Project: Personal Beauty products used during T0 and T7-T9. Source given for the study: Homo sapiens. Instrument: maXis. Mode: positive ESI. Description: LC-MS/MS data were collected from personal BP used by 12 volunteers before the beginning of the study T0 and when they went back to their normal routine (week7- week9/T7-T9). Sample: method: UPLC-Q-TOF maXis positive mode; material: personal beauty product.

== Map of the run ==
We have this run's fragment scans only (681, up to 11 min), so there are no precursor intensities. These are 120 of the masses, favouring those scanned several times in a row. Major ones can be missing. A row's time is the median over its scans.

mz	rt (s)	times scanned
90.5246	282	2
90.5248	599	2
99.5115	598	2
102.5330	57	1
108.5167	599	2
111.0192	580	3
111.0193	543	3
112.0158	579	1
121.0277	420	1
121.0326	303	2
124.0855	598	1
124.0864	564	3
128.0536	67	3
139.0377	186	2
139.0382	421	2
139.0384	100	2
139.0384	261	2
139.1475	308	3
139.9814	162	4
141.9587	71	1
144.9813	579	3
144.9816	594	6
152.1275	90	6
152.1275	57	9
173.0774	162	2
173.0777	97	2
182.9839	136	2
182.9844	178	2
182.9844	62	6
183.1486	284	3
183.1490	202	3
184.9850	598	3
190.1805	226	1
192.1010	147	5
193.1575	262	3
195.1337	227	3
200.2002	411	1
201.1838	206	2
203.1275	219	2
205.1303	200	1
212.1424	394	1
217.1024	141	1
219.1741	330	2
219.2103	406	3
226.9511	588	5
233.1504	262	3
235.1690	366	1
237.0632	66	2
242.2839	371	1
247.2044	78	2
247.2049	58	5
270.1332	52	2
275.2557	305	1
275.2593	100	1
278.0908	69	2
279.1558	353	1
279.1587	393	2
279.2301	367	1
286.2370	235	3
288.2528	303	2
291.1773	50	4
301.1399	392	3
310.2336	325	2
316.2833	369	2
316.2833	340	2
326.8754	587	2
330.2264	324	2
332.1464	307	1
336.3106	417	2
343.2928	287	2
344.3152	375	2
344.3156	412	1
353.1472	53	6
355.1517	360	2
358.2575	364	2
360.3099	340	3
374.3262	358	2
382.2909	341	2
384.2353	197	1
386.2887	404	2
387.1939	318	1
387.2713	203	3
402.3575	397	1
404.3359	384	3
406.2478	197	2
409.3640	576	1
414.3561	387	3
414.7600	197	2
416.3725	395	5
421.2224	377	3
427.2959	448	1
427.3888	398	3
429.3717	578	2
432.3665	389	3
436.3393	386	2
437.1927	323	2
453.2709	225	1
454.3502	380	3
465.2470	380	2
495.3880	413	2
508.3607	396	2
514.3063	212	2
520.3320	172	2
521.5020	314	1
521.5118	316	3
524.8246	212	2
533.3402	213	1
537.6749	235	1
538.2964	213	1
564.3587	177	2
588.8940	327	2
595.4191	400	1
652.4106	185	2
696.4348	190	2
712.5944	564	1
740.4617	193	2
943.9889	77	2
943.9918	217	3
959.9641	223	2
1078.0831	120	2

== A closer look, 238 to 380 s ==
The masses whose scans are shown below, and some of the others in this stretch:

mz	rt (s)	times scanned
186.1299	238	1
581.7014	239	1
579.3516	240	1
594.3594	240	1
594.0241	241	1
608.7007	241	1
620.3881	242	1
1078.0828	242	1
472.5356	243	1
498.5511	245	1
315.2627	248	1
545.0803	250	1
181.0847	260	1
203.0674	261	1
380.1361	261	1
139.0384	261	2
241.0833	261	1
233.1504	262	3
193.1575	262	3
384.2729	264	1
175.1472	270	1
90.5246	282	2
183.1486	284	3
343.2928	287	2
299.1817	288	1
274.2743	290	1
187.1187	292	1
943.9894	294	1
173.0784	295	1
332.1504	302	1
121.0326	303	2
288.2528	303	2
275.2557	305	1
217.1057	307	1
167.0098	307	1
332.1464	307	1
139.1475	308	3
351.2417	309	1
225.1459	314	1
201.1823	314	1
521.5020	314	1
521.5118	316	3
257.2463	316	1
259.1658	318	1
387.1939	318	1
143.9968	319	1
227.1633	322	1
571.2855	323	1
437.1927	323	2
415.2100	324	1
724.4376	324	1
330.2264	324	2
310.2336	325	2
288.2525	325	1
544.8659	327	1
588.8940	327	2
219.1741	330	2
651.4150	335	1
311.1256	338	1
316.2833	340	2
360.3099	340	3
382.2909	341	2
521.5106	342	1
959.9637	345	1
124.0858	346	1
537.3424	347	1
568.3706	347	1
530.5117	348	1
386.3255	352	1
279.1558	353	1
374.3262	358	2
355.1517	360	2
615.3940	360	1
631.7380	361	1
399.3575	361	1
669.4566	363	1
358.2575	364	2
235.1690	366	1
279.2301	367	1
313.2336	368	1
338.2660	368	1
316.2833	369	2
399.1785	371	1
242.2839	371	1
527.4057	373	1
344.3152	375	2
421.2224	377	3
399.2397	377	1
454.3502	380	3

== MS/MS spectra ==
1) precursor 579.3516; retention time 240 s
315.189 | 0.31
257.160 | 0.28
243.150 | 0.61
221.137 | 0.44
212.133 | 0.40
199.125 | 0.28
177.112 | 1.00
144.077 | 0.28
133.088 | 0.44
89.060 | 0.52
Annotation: Small ions: 89.060 C4H9O2+. Often a marker: 89.060 (polyethylene glycol unit); isomers are possible.

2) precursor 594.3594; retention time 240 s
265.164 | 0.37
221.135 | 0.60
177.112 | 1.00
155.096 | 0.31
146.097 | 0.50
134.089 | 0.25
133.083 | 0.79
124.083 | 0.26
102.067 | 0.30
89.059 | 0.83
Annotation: Small ions: 146.097 C10H12N+, 89.059 C4H9O2+. Often a marker: 89.059 (polyethylene glycol unit); isomers are possible.

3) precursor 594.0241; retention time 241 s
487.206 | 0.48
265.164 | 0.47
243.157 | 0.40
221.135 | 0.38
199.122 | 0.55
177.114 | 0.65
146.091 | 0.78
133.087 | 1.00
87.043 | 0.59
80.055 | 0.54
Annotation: Small ions: 87.043 C4H7O2+.

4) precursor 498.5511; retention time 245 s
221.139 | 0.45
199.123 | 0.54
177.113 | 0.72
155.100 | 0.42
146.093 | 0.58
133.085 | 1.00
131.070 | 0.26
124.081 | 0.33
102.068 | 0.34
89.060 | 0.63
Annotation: Small ions: 89.060 C4H9O2+. Often a marker: 89.060 (polyethylene glycol unit); isomers are possible.

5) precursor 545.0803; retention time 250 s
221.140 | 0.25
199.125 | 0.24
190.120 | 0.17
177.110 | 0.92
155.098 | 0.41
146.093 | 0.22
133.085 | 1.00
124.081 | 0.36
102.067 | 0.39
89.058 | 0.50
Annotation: Small ions: 89.058 C4H9O2+. Often a marker: 89.058 (polyethylene glycol unit); isomers are possible.

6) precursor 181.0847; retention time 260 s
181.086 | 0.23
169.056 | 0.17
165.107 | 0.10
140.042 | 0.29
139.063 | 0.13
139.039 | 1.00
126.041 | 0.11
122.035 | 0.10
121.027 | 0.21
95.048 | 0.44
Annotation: Mass differences fit C3H6 to 139.039. Tentative composition C10H13O3+.
Chance of each structure for C10H12O3 [M+H]+:
Propylparaben, CCCOC(=O)c1ccc(O)cc1: 0.26
not listed: 0.74

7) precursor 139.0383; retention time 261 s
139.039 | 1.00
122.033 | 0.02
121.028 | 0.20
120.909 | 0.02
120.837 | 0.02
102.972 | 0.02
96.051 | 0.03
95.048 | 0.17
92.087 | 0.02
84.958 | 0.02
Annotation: Mass differences fit H2O to 121.028, CO2 to 95.048. C7H7O3+; most likely C7H6O3 as [M+H]+. No structure assigned. A better scan would help confirm this.

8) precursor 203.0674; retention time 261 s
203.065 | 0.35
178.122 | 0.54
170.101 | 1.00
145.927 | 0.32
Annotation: Tentative composition C10H12NaO3+. Another ion of the same compound would help confirm this. Much of the strong signal is not assigned to this ion.

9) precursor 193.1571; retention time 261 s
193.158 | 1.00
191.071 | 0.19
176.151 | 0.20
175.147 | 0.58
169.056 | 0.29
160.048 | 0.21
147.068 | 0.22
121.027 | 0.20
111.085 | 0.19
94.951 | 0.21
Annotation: Mass differences fit H2O to 175.147. Ion formula C13H21O+; adduct and structure open. A better scan would help confirm this. Much of the strong signal is not assigned to this ion.

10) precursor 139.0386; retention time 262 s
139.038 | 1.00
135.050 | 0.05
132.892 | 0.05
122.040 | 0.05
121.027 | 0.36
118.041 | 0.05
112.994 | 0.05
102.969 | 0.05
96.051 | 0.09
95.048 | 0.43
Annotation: Mass differences fit H2O to 121.027, CO2 to 95.048. Ion formula C7H7O3+; adduct and structure open. A better scan would help confirm this.

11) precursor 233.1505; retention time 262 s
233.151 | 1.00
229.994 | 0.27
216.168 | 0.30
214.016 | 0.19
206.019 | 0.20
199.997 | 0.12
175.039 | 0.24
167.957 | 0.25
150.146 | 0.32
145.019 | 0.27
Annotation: Tentative composition C13H22NaO2+. Another ion of the same compound would help confirm this. Much of the strong signal is not assigned to this ion.

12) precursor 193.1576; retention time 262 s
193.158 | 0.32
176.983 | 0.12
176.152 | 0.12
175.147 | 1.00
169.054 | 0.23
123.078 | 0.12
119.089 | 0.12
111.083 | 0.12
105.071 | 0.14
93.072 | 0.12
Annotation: Mass differences fit H2O to 175.147. Tentative composition C13H21O+.

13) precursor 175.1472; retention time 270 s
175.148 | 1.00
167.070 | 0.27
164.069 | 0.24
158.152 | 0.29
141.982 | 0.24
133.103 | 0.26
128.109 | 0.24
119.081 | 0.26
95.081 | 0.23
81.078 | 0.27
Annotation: Ion formula C13H19+; adduct and structure open. A better scan would help confirm this. Much of the strong signal is not assigned to this ion.

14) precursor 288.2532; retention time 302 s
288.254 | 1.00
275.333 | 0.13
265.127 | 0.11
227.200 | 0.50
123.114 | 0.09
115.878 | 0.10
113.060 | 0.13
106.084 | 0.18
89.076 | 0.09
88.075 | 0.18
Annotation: Tentatively Lauryl diethanolamide, CCCCCCCCCCCC(=O)N(CCO)CCO or a related isomer (C16H33NO3, [M+H]+).

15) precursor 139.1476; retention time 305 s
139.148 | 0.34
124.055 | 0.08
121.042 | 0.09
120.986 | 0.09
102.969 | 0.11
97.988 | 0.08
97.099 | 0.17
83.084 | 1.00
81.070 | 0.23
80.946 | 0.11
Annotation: Mass differences fit C3H6 to 97.099, C4H8 to 83.084. Ion formula C10H19+; adduct and structure open. A better scan would help confirm this.

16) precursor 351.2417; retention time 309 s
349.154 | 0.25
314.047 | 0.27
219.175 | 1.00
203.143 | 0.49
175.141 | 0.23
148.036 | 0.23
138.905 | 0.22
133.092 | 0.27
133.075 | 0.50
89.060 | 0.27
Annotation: Small ions: 89.060 C4H9O2+. Often a marker: 89.060 (polyethylene glycol unit); isomers are possible. Tentative formulas, best first: C23H31N2O+, score 0.09.

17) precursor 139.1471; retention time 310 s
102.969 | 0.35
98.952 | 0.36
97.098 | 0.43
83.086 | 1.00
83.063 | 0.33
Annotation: Tentative composition C10H19+.

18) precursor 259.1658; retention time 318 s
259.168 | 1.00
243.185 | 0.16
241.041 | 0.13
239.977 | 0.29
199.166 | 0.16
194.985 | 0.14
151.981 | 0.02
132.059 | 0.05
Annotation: Tentative composition C15H24NaO2+. Another ion of the same compound would help confirm this.

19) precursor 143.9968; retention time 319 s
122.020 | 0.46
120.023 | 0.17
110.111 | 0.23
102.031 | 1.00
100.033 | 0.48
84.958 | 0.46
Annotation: Likely inorganic or metal-containing ion. A better scan would help confirm this.

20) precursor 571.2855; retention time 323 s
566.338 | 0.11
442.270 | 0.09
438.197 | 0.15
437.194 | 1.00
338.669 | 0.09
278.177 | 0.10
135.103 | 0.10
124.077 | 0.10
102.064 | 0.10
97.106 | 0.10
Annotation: No annotation.

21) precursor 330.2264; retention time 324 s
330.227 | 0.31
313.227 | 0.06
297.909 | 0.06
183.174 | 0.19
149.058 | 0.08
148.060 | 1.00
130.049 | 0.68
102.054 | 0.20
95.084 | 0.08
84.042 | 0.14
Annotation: Fragment formulas: 148.060 C5H10NO4+, 130.049 C5H8NO3+. Likely glutamate dodecanoic acid, CCCCCCCCCCCC(=O)NC(CCC(=O)O)C(=O)O or a close isomer (C17H31NO5, [M+H]+). Likely class: Carboxylic acids and derivatives.

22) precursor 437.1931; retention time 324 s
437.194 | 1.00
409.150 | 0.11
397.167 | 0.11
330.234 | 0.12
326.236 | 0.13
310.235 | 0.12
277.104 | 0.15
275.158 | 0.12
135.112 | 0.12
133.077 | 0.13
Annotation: Tentative composition C24H30NaO6+. Another ion of the same compound would help confirm this.

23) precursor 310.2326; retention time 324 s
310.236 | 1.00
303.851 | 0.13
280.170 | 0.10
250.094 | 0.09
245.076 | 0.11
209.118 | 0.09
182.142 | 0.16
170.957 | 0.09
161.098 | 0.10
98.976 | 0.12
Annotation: Ion formula C16H33NNaO3+; adduct and structure open. Another ion of the same compound would help confirm this.

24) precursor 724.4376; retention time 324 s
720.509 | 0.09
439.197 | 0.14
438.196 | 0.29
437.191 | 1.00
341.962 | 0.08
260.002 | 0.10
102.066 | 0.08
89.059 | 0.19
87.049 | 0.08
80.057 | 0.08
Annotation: Small ions: 89.059 C4H9O2+. Often a marker: 89.059 (polyethylene glycol unit); isomers are possible. Tentative formulas, best first: C35H67NO12P+, score 0.14.

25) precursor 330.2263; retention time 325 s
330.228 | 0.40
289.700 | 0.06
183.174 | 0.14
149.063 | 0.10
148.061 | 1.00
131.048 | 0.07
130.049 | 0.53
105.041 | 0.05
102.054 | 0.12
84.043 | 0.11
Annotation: Fragments: 148.061 C5H10NO4+, 130.049 C5H8NO3+. Tentative composition C17H32NO5+.

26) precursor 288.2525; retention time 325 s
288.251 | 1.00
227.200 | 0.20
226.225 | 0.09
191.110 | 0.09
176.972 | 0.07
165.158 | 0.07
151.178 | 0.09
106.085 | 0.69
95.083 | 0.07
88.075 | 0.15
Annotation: Tentatively Lauryl diethanolamide, CCCCCCCCCCCC(=O)N(CCO)CCO or a related isomer (C16H33NO3, [M+H]+). Likely class: Fatty Acyls.
Chance of each structure for C16H33NO3 [M+H]+:
Lauryl diethanolamide, CCCCCCCCCCCC(=O)N(CCO)CCO: 0.47
not listed: 0.53

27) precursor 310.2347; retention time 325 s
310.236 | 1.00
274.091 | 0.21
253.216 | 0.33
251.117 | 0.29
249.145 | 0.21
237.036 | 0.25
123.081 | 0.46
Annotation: Elutes with scan 26, and together they fit one molecule, C16H33NO3, as [M+H]+ there and [M+Na]+ here. That would make the ion C16H33NNaO3+.

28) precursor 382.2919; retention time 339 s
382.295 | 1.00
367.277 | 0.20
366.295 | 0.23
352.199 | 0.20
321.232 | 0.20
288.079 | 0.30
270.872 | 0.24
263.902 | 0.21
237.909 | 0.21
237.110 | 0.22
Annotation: Ion formula C20H41NNaO4+; adduct and structure open. Another ion of the same compound would help confirm this. Much of the strong signal is not assigned to this ion.

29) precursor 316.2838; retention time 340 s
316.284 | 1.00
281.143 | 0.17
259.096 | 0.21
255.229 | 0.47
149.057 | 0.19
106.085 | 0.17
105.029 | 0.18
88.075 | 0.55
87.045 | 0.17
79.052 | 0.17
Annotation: Tentative composition C18H38NO3+. Much of the strong signal is not assigned to this ion.

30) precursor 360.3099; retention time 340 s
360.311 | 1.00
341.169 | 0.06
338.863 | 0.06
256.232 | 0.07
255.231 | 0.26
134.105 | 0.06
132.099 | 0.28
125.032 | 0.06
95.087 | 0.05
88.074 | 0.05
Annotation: Ion formula C20H42NO4+; adduct and structure open. A better scan would help confirm this.

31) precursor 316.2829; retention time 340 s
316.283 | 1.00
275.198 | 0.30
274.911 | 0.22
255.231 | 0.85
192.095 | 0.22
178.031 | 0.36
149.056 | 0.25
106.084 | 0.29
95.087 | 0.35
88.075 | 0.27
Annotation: Peaks explained: 255.231 C16H31O2+, 88.075 C4H10NO+. C18H38NO3+; most likely C18H37NO3 as [M+H]+. No structure assigned.

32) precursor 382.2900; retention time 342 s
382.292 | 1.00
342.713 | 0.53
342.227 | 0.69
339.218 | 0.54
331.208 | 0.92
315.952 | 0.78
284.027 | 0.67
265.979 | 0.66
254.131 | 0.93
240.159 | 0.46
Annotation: Ion formula C20H41NNaO4+; adduct and structure open. Another ion of the same compound would help confirm this. Much of the strong signal is not assigned to this ion.

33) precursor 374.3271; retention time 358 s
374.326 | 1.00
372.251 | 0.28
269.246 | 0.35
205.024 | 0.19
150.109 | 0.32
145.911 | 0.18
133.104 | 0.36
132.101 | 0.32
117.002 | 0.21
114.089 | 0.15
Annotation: Ion formula C21H44NO4+; adduct and structure open. A better scan would help confirm this. Much of the strong signal is not assigned to this ion.

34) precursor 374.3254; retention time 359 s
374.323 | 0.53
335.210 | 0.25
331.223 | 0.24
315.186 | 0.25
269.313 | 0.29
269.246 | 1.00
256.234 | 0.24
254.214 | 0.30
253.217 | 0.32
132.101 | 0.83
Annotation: Ion formula C21H44NO4+; adduct and structure open. A better scan would help confirm this. Much of the strong signal is not assigned to this ion.

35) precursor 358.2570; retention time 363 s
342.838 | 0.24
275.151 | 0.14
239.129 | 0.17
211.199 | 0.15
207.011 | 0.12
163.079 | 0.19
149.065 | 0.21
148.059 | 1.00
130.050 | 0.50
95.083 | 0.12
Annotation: Tentative composition C19H36NO5+. Much of the strong signal is not assigned to this ion.

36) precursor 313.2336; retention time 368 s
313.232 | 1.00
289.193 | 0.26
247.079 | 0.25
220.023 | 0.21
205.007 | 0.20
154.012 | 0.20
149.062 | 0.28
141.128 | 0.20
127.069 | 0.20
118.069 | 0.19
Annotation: Tentative composition C16H34NaO4+. Another ion of the same compound would help confirm this. Much of the strong signal is not assigned to this ion.

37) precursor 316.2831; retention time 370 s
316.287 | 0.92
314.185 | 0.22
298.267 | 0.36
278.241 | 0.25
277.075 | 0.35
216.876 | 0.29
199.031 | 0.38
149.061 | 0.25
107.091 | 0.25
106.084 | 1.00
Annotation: Tentative composition C18H38NO3+. A better scan would help confirm this. Much of the strong signal is not assigned to this ion.

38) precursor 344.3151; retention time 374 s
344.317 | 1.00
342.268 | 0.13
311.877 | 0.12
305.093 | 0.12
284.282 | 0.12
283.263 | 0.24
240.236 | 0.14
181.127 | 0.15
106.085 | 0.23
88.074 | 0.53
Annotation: Assigned product ions: 283.263 C18H35O2+, 106.085 C4H12NO2+. Ion formula C20H42NO3+; adduct and structure open. Much of the strong signal is not assigned to this ion.

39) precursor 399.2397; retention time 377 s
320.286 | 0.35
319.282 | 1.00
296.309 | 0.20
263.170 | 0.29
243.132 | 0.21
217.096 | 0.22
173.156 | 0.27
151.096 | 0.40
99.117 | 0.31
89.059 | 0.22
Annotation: Mass differences fit SO3 to 319.282. Small ions: 99.117 C7H15+, 89.059 C4H9O2+. Often a marker: 89.059 (polyethylene glycol unit); isomers are possible.

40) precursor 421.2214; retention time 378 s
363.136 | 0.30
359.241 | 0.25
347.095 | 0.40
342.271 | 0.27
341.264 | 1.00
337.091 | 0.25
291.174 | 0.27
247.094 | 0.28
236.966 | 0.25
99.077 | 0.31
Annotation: Mass differences fit SO3 to 341.264.

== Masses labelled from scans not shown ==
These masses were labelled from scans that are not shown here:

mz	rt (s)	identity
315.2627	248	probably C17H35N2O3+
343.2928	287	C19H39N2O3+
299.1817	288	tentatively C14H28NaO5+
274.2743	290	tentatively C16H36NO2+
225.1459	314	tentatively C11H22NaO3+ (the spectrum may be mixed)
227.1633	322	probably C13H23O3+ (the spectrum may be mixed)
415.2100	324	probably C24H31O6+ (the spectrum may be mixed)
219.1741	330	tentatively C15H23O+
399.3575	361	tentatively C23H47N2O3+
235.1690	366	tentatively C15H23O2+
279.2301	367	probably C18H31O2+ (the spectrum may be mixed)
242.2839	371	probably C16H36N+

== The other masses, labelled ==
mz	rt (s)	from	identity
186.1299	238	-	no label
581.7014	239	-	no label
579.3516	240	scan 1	no label
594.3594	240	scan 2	no label
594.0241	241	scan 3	no label
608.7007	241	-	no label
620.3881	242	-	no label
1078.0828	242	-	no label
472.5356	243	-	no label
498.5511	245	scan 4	no label
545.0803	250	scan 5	no label
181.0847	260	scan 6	tentatively C10H13O3+
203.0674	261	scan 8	tentatively C10H12NaO3+ (the spectrum may be mixed)
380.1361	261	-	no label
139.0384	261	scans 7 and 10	probably C7H6O3 [M+H]+
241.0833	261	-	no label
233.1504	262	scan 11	tentatively C13H22NaO2+ (the spectrum may be mixed)
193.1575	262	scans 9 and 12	probably C13H21O+ (the spectrum may be mixed)
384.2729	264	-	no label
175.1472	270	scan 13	probably C13H19+ (the spectrum may be mixed)
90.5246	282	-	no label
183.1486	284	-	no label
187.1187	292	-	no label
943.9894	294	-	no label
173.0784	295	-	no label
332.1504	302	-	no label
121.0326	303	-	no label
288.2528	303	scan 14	tentatively Lauryl diethanolamide or an isomer, C16H33NO3 [M+H]+, usually a lab contaminant
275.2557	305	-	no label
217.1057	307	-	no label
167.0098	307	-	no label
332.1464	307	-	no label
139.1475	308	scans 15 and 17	probably C10H19+
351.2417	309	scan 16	no label
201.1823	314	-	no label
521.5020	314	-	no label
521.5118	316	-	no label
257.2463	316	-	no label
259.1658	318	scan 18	tentatively C15H24NaO2+
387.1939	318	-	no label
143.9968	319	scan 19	probably an inorganic or metal-containing ion
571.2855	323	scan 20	no label
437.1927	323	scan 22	tentatively C24H30NaO6+
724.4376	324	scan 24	no label
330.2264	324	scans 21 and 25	likely glutamate dodecanoic acid or an isomer, C17H31NO5 [M+H]+
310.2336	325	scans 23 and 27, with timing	probably [M+Na]+ of the molecule that gives 288.2525 (tentatively Lauryl diethanolamide or an isomer), usually a lab contaminant
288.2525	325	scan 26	tentatively Lauryl diethanolamide or an isomer, C16H33NO3 [M+H]+, usually a lab contaminant
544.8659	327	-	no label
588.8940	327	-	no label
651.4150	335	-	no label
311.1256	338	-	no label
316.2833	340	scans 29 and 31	probably C18H37NO3 [M+H]+
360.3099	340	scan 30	probably C20H42NO4+
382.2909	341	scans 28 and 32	probably C20H41NNaO4+ (the spectrum may be mixed)
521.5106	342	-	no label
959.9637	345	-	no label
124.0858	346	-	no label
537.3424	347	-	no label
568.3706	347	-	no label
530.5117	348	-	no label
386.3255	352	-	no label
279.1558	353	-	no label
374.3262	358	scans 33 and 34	probably C21H44NO4+ (the spectrum may be mixed)
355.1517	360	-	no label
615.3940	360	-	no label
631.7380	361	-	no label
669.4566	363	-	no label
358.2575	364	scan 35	tentatively C19H36NO5+ (the spectrum may be mixed)
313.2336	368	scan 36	tentatively C16H34NaO4+ (the spectrum may be mixed)
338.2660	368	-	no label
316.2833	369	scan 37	tentatively C18H38NO3+ (the spectrum may be mixed)
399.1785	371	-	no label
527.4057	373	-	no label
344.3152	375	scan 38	probably C20H42NO3+ (the spectrum may be mixed)
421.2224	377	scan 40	no label
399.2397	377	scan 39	no label
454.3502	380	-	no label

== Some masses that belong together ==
- At 325 s, 2 masses probably come from one molecule, tentatively Lauryl diethanolamide or an isomer (C16H33NO3), usually a lab contaminant: 288.2525 [M+H]+ and 310.2336 [M+Na]+.